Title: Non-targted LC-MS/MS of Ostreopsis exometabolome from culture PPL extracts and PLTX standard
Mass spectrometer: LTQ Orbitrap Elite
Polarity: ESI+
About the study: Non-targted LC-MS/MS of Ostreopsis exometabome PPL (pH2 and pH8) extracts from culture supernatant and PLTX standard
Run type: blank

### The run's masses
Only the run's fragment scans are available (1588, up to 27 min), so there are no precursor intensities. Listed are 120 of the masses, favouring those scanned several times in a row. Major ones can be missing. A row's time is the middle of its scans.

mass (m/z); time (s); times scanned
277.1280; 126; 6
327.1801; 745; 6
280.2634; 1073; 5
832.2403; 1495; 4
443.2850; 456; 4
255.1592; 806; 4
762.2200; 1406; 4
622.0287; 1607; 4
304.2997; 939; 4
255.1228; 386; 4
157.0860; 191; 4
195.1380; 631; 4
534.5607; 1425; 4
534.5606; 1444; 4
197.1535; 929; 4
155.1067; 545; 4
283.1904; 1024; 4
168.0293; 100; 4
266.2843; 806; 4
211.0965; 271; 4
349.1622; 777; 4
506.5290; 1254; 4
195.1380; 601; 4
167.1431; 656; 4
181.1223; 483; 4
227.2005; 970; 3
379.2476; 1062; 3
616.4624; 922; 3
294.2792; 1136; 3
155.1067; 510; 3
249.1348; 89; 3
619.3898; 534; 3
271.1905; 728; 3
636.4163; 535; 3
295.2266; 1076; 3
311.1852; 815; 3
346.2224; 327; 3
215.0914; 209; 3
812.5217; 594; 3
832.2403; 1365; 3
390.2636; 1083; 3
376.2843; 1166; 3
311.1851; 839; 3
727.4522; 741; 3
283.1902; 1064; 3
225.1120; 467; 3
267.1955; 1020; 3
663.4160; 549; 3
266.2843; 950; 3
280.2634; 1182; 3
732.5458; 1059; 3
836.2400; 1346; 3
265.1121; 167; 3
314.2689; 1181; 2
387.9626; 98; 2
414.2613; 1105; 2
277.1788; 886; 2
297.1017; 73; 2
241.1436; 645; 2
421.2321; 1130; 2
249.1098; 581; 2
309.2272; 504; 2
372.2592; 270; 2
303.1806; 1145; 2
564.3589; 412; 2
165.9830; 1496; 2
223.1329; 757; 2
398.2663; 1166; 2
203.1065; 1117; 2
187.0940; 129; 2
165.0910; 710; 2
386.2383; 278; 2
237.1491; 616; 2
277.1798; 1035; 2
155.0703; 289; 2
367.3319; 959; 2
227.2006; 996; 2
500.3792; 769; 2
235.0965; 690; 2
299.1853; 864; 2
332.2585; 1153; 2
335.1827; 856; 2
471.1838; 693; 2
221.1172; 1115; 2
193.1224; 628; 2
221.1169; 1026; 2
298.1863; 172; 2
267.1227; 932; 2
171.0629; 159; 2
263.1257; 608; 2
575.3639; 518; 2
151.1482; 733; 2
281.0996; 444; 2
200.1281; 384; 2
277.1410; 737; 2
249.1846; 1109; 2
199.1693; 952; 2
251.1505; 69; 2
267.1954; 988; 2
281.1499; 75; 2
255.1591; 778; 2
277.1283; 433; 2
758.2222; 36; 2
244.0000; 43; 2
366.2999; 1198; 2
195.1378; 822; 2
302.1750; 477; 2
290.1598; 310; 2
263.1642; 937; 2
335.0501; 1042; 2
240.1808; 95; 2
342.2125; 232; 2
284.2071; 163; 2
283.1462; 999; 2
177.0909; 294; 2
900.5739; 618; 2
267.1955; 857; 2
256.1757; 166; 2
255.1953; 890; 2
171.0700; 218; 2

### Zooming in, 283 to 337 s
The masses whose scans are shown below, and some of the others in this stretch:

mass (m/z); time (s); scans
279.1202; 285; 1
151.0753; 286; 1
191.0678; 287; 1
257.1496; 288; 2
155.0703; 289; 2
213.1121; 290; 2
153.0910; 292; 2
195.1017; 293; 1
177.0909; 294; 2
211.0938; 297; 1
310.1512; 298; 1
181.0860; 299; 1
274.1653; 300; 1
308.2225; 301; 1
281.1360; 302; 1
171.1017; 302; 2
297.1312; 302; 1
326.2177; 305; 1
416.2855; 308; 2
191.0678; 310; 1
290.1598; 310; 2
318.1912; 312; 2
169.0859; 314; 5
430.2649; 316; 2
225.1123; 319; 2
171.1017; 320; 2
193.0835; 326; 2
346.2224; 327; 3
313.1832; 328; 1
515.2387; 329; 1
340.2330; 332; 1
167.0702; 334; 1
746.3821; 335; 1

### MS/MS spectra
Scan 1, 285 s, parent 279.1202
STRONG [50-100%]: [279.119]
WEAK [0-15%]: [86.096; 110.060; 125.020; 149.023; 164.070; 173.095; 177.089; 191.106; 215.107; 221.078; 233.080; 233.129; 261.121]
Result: Fragments with one fitting formula: 110.060 C6H8NO+, 86.096 C5H12N+. Commonly read as 86.096 (leucine or isoleucine immonium), though other structures fit.

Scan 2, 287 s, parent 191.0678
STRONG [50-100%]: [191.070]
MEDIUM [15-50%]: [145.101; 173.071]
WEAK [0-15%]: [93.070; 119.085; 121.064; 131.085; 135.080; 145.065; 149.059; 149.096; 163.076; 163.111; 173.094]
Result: Fragments with one fitting formula: 121.064 C8H9O+, 119.085 C9H11+, 93.070 C7H9+.

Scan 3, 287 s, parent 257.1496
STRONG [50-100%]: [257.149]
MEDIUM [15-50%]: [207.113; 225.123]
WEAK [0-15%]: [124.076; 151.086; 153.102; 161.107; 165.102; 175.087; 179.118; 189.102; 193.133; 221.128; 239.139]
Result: C12H21N2O4+; most likely C12H20N2O4 as [M+H]+. No structure assigned. (p = 0.99).
Peak formulas, by exact mass: 257.149 precursor; 239.139 C12H19N2O3+ (H2O lost); 225.123 C11H17N2O3+ (CH4O lost); 221.128 C12H17N2O2+ (2 H2O lost); 207.113 C11H15N2O2+; 193.133 C11H17N2O+ (CH2O2 + H2O lost); 189.102 C11H13N2O+; 179.118 C10H15N2O+ (C2H6O3 lost); 175.087 C10H11N2O+; 165.102 C9H13N2O+ (C3H8O3 lost); 161.107 C10H13N2+; 153.102 C8H13N2O+ (C4H8O3 lost); 151.086 C8H11N2O+ (C4H10O3 lost); 124.076 C7H10NO+ (C5H11NO3 lost)

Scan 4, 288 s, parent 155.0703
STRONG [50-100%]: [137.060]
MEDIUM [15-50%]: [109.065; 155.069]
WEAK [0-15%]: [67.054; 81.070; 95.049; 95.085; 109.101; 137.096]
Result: C8H11O3+; most likely C8H10O3 as [M+H]+. No structure assigned. (p = 0.89).
Peak formulas, by exact mass: 155.069 precursor; 137.060 C8H9O2+ (H2O lost); 109.065 C7H9O+ (CH2O2 lost); 95.049 C6H7O+ (C2H4O2 lost)

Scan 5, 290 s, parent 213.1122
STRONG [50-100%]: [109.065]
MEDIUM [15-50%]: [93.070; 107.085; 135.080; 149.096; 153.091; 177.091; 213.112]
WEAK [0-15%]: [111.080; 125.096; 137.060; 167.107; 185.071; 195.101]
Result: Ion formula C11H17O4+; adduct and structure open. (p = 1.00).
Peak formulas, by exact mass: 213.112 precursor; 195.101 C11H15O3+ (H2O lost); 177.091 C11H13O2+ (2 H2O lost); 167.107 C10H15O2+ (CH2O2 lost); 153.091 C9H13O2+ (C2H4O2 lost); 149.096 C10H13O+ (CH2O2 + H2O lost); 137.060 C8H9O2+ (C3H8O2 lost); 135.080 C9H11O+ (C2H6O3 lost); 125.096 C8H13O+ (C3H4O3 lost); 109.065 C7H9O+ (C4H8O3 lost); 107.085 C8H11+ (C3H6O4 lost); 93.070 C7H9+ (C4H8O4 lost)

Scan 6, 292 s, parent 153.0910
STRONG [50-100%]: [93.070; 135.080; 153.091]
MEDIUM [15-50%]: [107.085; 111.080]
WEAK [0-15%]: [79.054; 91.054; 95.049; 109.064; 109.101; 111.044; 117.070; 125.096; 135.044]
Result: Ion formula C9H13O2+; adduct and structure open. (p = 1.00).
Peak formulas, by exact mass: 153.091 precursor; 135.080 C9H11O+ (H2O lost); 125.096 C8H13O+ (CO lost); 117.070 C9H9+ (2 H2O lost); 111.080 C7H11O+ (C2H2O lost); 109.064 C7H9O+ (C2H4O lost); 107.085 C8H11+ (CH2O2 lost); 95.049 C6H7O+ (C3H6O lost); 93.070 C7H9+ (C2H4O2 lost); 91.054 C7H7+ (C2H6O2 lost); 79.054 C6H7+ (C3H6O2 lost)

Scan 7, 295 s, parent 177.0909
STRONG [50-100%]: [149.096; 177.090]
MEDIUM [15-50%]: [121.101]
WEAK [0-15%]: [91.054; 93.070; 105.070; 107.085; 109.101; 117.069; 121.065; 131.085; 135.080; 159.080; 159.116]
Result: Ion formula C11H13O2+; adduct and structure open. (p = 1.00).
Peak formulas, by exact mass: 177.090 precursor; 159.080 C11H11O+ (H2O lost); 149.096 C10H13O+ (CO lost); 135.080 C9H11O+ (C2H2O lost); 131.085 C10H11+ (CH2O2 lost); 121.101 C9H13+ (C2O2 lost); 121.065 C8H9O+ (C3H4O lost); 93.070 C7H9+ (C4H4O2 lost)

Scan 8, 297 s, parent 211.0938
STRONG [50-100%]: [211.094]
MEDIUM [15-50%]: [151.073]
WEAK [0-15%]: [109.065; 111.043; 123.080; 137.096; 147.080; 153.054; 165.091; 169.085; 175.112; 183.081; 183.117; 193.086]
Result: Neutral losses: C2H4O2 to 151.073. Fragments with one fitting formula: 153.054 C8H9O3+. Formula candidates: C9H16NaO4+ 0.15.

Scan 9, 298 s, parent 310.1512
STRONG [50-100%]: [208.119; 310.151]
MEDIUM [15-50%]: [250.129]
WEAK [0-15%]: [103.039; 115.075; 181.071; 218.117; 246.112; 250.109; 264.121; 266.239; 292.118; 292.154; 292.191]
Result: Tentative composition C13H20N5O4+. (p = 0.60).
Peak formulas, by exact mass: 310.151 precursor; 250.129 C11H16N5O2+ (C2H4O2 lost); 208.119 C9H14N5O+ (C4H6O3 lost)

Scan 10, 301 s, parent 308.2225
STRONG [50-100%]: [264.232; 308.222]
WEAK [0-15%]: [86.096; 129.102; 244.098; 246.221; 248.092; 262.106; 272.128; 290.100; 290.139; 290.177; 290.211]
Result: Tentative composition C18H30NO3+. (p = 0.59).
Peak formulas, by exact mass: 308.222 precursor; 264.232 C17H30NO+ (CO2 lost); 246.221 C17H28N+ (CH2O3 lost)

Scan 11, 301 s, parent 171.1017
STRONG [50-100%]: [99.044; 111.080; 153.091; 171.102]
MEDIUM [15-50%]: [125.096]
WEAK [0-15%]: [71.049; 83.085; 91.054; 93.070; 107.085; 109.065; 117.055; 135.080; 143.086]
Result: Ion formula C9H15O3+; adduct and structure open. (p = 1.00).
Peak formulas, by exact mass: 171.102 precursor; 153.091 C9H13O2+ (H2O lost); 125.096 C8H13O+ (CH2O2 lost); 111.080 C7H11O+ (C2H4O2 lost); 107.085 C8H11+ (CH2O2 + H2O lost); 99.044 C5H7O2+ (C4H8O lost); 93.070 C7H9+ (C2H6O3 lost); 71.049 C4H7O+ (C5H8O2 lost)

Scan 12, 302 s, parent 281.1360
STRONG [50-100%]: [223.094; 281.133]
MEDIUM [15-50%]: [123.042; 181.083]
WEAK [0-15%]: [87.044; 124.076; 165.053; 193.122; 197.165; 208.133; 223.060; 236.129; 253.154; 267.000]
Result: Fragments with one fitting formula: 87.044 C4H7O2+. Formula candidates: C13H22NaO5+ 0.08.

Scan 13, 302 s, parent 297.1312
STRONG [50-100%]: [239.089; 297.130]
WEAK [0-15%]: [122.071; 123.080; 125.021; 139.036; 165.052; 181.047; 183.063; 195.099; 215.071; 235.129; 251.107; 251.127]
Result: Tentative composition C13H22NaO6+. (p = 0.81).
Peak formulas, by exact mass: 297.130 precursor; 239.089 C10H16NaO5+ (C3H6O lost); 195.099 C9H16NaO3+ (C4H6O3 lost); 183.063 C7H12NaO4+ (C6H10O2 lost); 181.047 C7H10NaO4+ (C6H12O2 lost); 139.036 C5H8NaO3+ (C8H14O3 lost); 125.021 C4H6NaO3+ (C9H16O3 lost); 123.080 C8H11O+ (C5H11NaO5 lost)

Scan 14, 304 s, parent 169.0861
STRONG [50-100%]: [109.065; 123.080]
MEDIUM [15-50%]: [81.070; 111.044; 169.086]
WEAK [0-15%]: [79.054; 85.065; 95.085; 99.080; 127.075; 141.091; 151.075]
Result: C9H13O3+; most likely C9H12O3 as [M+H]+. No structure assigned. (p = 0.83).
Peak formulas, by exact mass: 169.086 precursor; 141.091 C8H13O2+ (CO lost); 127.075 C7H11O2+ (C2H2O lost); 123.080 C8H11O+ (CH2O2 lost); 111.044 C6H7O2+ (C3H6O lost); 109.065 C7H9O+ (C2H4O2 lost); 81.070 C6H9+ (C3H4O3 lost)
Ranked candidates for C9H12O3 [M+H]+: 3-methyl-2-(3-oxobutyl)-2H-furan-5-one, CC(=O)CCC1OC(=O)C=C1C 0.14; 3,5-dimethyl-5-(2-oxopropyl)furan-2-one, CC(=O)CC1(C)C=C(C)C(=O)O1 0.14; CC(=O)CCC1=C(C)COC1=O (in silico) 0.05; other 0.67

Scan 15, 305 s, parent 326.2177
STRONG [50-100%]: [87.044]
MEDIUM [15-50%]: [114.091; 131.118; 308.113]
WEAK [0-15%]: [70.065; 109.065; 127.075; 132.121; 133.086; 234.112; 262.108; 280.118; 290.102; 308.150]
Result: Tentative composition C14H32NO7+. The call may need more than this one scan. (p = 0.54).
Peak formulas, by exact mass: 133.086 C6H13O3+ (C8H19NO4 lost); 127.075 C7H11O2+; 114.091 C6H12NO+; 109.065 C7H9O+; 87.044 C4H7O2+; 70.065 C4H8N+
Ranked candidates for C14H31NO7 [M+H]+: OCCNCCOCCOCCOCCOCCOCCO 0.22; other 0.78

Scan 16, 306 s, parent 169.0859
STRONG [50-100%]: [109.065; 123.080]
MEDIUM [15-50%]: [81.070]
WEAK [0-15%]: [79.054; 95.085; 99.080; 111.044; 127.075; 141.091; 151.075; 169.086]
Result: Ion formula C9H13O3+; adduct and structure open. (p = 1.00).
Peak formulas, by exact mass: 169.086 precursor; 141.091 C8H13O2+ (CO lost); 127.075 C7H11O2+ (C2H2O lost); 123.080 C8H11O+ (CH2O2 lost); 111.044 C6H7O2+ (C3H6O lost); 109.065 C7H9O+ (C2H4O2 lost); 81.070 C6H9+ (C3H4O3 lost)

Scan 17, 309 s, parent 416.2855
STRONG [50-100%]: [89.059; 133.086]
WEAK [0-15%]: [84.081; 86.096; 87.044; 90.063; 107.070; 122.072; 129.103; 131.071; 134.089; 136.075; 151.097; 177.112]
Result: C18H42NO9+; most likely C18H38O9 as [M+NH4]+. No structure assigned. (p = 0.82). Likely class: Organooxygen compounds.
Peak formulas, by exact mass: 177.112 C8H17O4+; 133.086 C6H13O3+; 107.070 C4H11O3+; 89.059 C4H9O2+
Ranked candidates for C18H38O9 [M+NH4]+: 3,6,9,12,15,18,21,24-octaoxahexacosan-1-ol, CCOCCOCCOCCOCCOCCOCCOCCOCCO 0.41; other 0.59

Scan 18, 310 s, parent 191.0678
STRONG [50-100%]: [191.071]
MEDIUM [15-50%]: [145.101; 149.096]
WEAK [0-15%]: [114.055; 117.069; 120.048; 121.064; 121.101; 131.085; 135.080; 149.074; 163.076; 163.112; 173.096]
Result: Fragments with one fitting formula: 135.080 C9H11O+, 121.064 C8H9O+, 114.055 C5H8NO2+.

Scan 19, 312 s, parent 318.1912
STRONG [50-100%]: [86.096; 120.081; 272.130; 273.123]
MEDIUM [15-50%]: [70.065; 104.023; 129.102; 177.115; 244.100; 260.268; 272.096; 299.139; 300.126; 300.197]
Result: Fragments with one fitting formula: 129.102 C6H13N2O+, 86.096 C5H12N+, 70.065 C4H8N+. Commonly read as 86.096 (leucine or isoleucine immonium), 70.065 (proline immonium), though other structures fit.

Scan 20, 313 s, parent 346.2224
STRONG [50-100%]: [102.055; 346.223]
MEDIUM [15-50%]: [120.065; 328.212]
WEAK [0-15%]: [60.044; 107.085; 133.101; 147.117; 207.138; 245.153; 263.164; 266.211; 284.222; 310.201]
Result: C17H32NO6+; most likely C17H31NO6 as [M+H]+. No structure assigned. (p = 0.74).
Peak formulas, by exact mass: 346.223 precursor; 328.212 C17H30NO5+ (H2O lost); 310.201 C17H28NO4+ (2 H2O lost); 284.222 C16H30NO3+ (CH2O3 lost); 266.211 C16H28NO2+ (CH4O4 lost); 263.164 C16H23O3+; 245.153 C16H21O2+; 147.117 C11H15+; 133.101 C10H13+; 120.065 C4H10NO3+; 107.085 C8H11+; 102.055 C4H8NO2+; 60.044 C2H6NO+

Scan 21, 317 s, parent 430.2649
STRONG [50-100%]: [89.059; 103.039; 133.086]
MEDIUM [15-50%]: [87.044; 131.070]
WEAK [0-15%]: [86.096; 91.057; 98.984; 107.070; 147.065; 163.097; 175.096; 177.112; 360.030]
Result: Tentatively CCOC(=O)COCCOCCOCCOCCOCCOCCOCCO (C18H36O10, [M+NH4]+). (p = 0.68). Likely class: Carboxylic acids and derivatives.
Peak formulas, by exact mass: 177.112 C8H17O4+; 175.096 C8H15O4+; 163.097 C7H15O4+; 147.065 C6H11O4+; 133.086 C6H13O3+; 131.070 C6H11O3+; 107.070 C4H11O3+; 103.039 C4H7O3+; 89.059 C4H9O2+; 87.044 C4H7O2+
Ranked candidates for C18H36O10 [M+NH4]+: CCOC(=O)COCCOCCOCCOCCOCCOCCOCCO 0.68; COC(=O)CCOCCOCCOCCOCCOCCOCCOCCO 0.05; other 0.27

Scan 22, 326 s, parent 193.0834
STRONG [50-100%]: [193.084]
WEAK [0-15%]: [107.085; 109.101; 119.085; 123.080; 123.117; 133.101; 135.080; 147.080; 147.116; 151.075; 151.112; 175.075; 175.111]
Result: Ion formula C9H14NaO3+; adduct and structure open. This ion alone may not settle the call.

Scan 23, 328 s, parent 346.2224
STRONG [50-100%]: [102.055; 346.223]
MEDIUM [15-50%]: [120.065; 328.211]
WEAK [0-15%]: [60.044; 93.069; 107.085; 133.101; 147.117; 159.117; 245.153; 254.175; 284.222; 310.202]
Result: C17H32NO6+; most likely C17H31NO6 as [M+H]+. No structure assigned. (p = 0.74).
Peak formulas, by exact mass: 346.223 precursor; 328.211 C17H30NO5+ (H2O lost); 310.202 C17H28NO4+ (2 H2O lost); 284.222 C16H30NO3+ (CH2O3 lost); 254.175 C14H24NO3+ (C3H8O3 lost); 245.153 C16H21O2+; 159.117 C12H15+; 147.117 C11H15+; 133.101 C10H13+; 120.065 C4H10NO3+; 107.085 C8H11+; 102.055 C4H8NO2+; 93.069 C7H9+; 60.044 C2H6NO+

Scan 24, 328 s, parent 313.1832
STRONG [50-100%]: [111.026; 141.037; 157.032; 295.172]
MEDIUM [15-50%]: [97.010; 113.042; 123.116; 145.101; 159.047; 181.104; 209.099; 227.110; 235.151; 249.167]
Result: Tentative composition C17H29O3S+. (p = 0.85).
Peak formulas, by exact mass: 295.172 C17H27O2S+ (H2O lost); 249.167 C16H25S+ (CH2O2 + H2O lost); 235.151 C15H23S+ (C2H6O3 lost); 227.110 C12H19O2S+ (C5H10O lost); 209.099 C12H17OS+ (C5H12O2 lost); 181.104 C11H17S+ (C6H12O3 lost); 159.047 C7H11O2S+ (C10H18O lost); 157.032 C7H9O2S+ (C10H20O lost); 145.101 C11H13+; 141.037 C7H9OS+ (C10H20O2 lost); 123.116 C9H15+ (C8H14O3S lost); 113.042 C6H9S+; 111.026 C6H7S+; 97.010 C5H5S+

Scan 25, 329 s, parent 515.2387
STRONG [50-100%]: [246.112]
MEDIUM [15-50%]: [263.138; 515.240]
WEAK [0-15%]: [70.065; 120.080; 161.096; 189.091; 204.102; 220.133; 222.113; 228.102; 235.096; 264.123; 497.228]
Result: C27H35N2O8+; most likely C27H34N2O8 as [M+H]+. No structure assigned. (p = 0.86).
Peak formulas, by exact mass: 515.240 precursor; 497.228 C27H33N2O7+ (H2O lost); 264.123 C14H18NO4+; 263.138 C14H19N2O3+; 246.112 C14H16NO3+; 235.096 C13H15O4+; 228.102 C14H14NO2+; 220.133 C13H18NO2+; 204.102 C12H14NO2+; 189.091 C12H13O2+; 161.096 C11H13O+; 120.080 C8H10N+; 70.065 C4H8N+

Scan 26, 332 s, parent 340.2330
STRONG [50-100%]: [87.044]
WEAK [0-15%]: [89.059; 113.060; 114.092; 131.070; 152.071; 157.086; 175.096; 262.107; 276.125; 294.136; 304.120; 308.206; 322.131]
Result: C15H34NO7+; most likely C15H30O7 as [M+NH4]+. No structure assigned. This scan alone may not settle the call. (p = 0.77).
Peak formulas, by exact mass: 308.206 C14H30NO6+ (CH4O lost); 175.096 C8H15O4+; 131.070 C6H11O3+; 89.059 C4H9O2+; 87.044 C4H7O2+

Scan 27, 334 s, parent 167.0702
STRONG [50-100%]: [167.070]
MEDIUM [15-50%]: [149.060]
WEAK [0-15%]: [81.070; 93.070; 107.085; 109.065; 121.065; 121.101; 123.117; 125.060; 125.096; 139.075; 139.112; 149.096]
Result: C9H11O3+; most likely C9H10O3 as [M+H]+. No structure assigned. (p = 0.79).
Peak formulas, by exact mass: 167.070 precursor; 149.060 C9H9O2+ (H2O lost); 125.060 C7H9O2+ (C2H2O lost); 121.065 C8H9O+ (CH2O2 lost); 109.065 C7H9O+ (C2H2O2 lost); 93.070 C7H9+ (C2H2O3 lost); 81.070 C6H9+ (C3H2O3 lost)

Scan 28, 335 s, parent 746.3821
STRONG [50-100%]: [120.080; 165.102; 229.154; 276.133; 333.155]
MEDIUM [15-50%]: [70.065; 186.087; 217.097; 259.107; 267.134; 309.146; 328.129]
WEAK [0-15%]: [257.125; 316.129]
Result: Fragments with one fitting formula: 165.102 C9H13N2O+, 120.080 C8H10N+, 70.065 C4H8N+. Commonly read as 120.080 (phenylalanine immonium), 70.065 (proline immonium), though other structures fit.

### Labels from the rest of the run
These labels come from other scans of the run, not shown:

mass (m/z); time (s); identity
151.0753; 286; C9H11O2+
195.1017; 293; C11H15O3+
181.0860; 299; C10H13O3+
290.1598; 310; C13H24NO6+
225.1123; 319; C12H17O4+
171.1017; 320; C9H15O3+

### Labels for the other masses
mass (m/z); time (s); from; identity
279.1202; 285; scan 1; unassigned
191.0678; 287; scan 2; unassigned
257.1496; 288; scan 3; probably C12H20N2O4 [M+H]+
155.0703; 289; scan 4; probably C8H10O3 [M+H]+
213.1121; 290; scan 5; C11H17O4+
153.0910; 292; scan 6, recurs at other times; C9H13O2+ (perhaps background, or a peak's tail)
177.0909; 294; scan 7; C11H13O2+
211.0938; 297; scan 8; unassigned
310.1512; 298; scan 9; tentatively C13H20N5O4+
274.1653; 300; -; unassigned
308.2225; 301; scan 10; tentatively C18H30NO3+
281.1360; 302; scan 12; unassigned
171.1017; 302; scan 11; C9H15O3+
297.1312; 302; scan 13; tentatively C13H22NaO6+
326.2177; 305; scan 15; tentatively C14H32NO7+
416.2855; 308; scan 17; probably C18H38O9 [M+NH4]+
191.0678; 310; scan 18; unassigned
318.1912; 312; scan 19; unassigned
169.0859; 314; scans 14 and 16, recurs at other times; probably C9H12O3 [M+H]+ (perhaps background, or a peak's tail)
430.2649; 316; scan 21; tentatively CCOC(=O)COCCOCCOCCOCCOCCOCCOCCO, C18H36O10 [M+NH4]+, usually a lab contaminant
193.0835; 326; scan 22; probably C9H14NaO3+
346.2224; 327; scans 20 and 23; probably C17H31NO6 [M+H]+
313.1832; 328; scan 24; tentatively C17H29O3S+
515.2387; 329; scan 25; probably C27H34N2O8 [M+H]+
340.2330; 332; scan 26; probably C15H30O7 [M+NH4]+
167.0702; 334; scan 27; probably C9H10O3 [M+H]+
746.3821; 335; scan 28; unassigned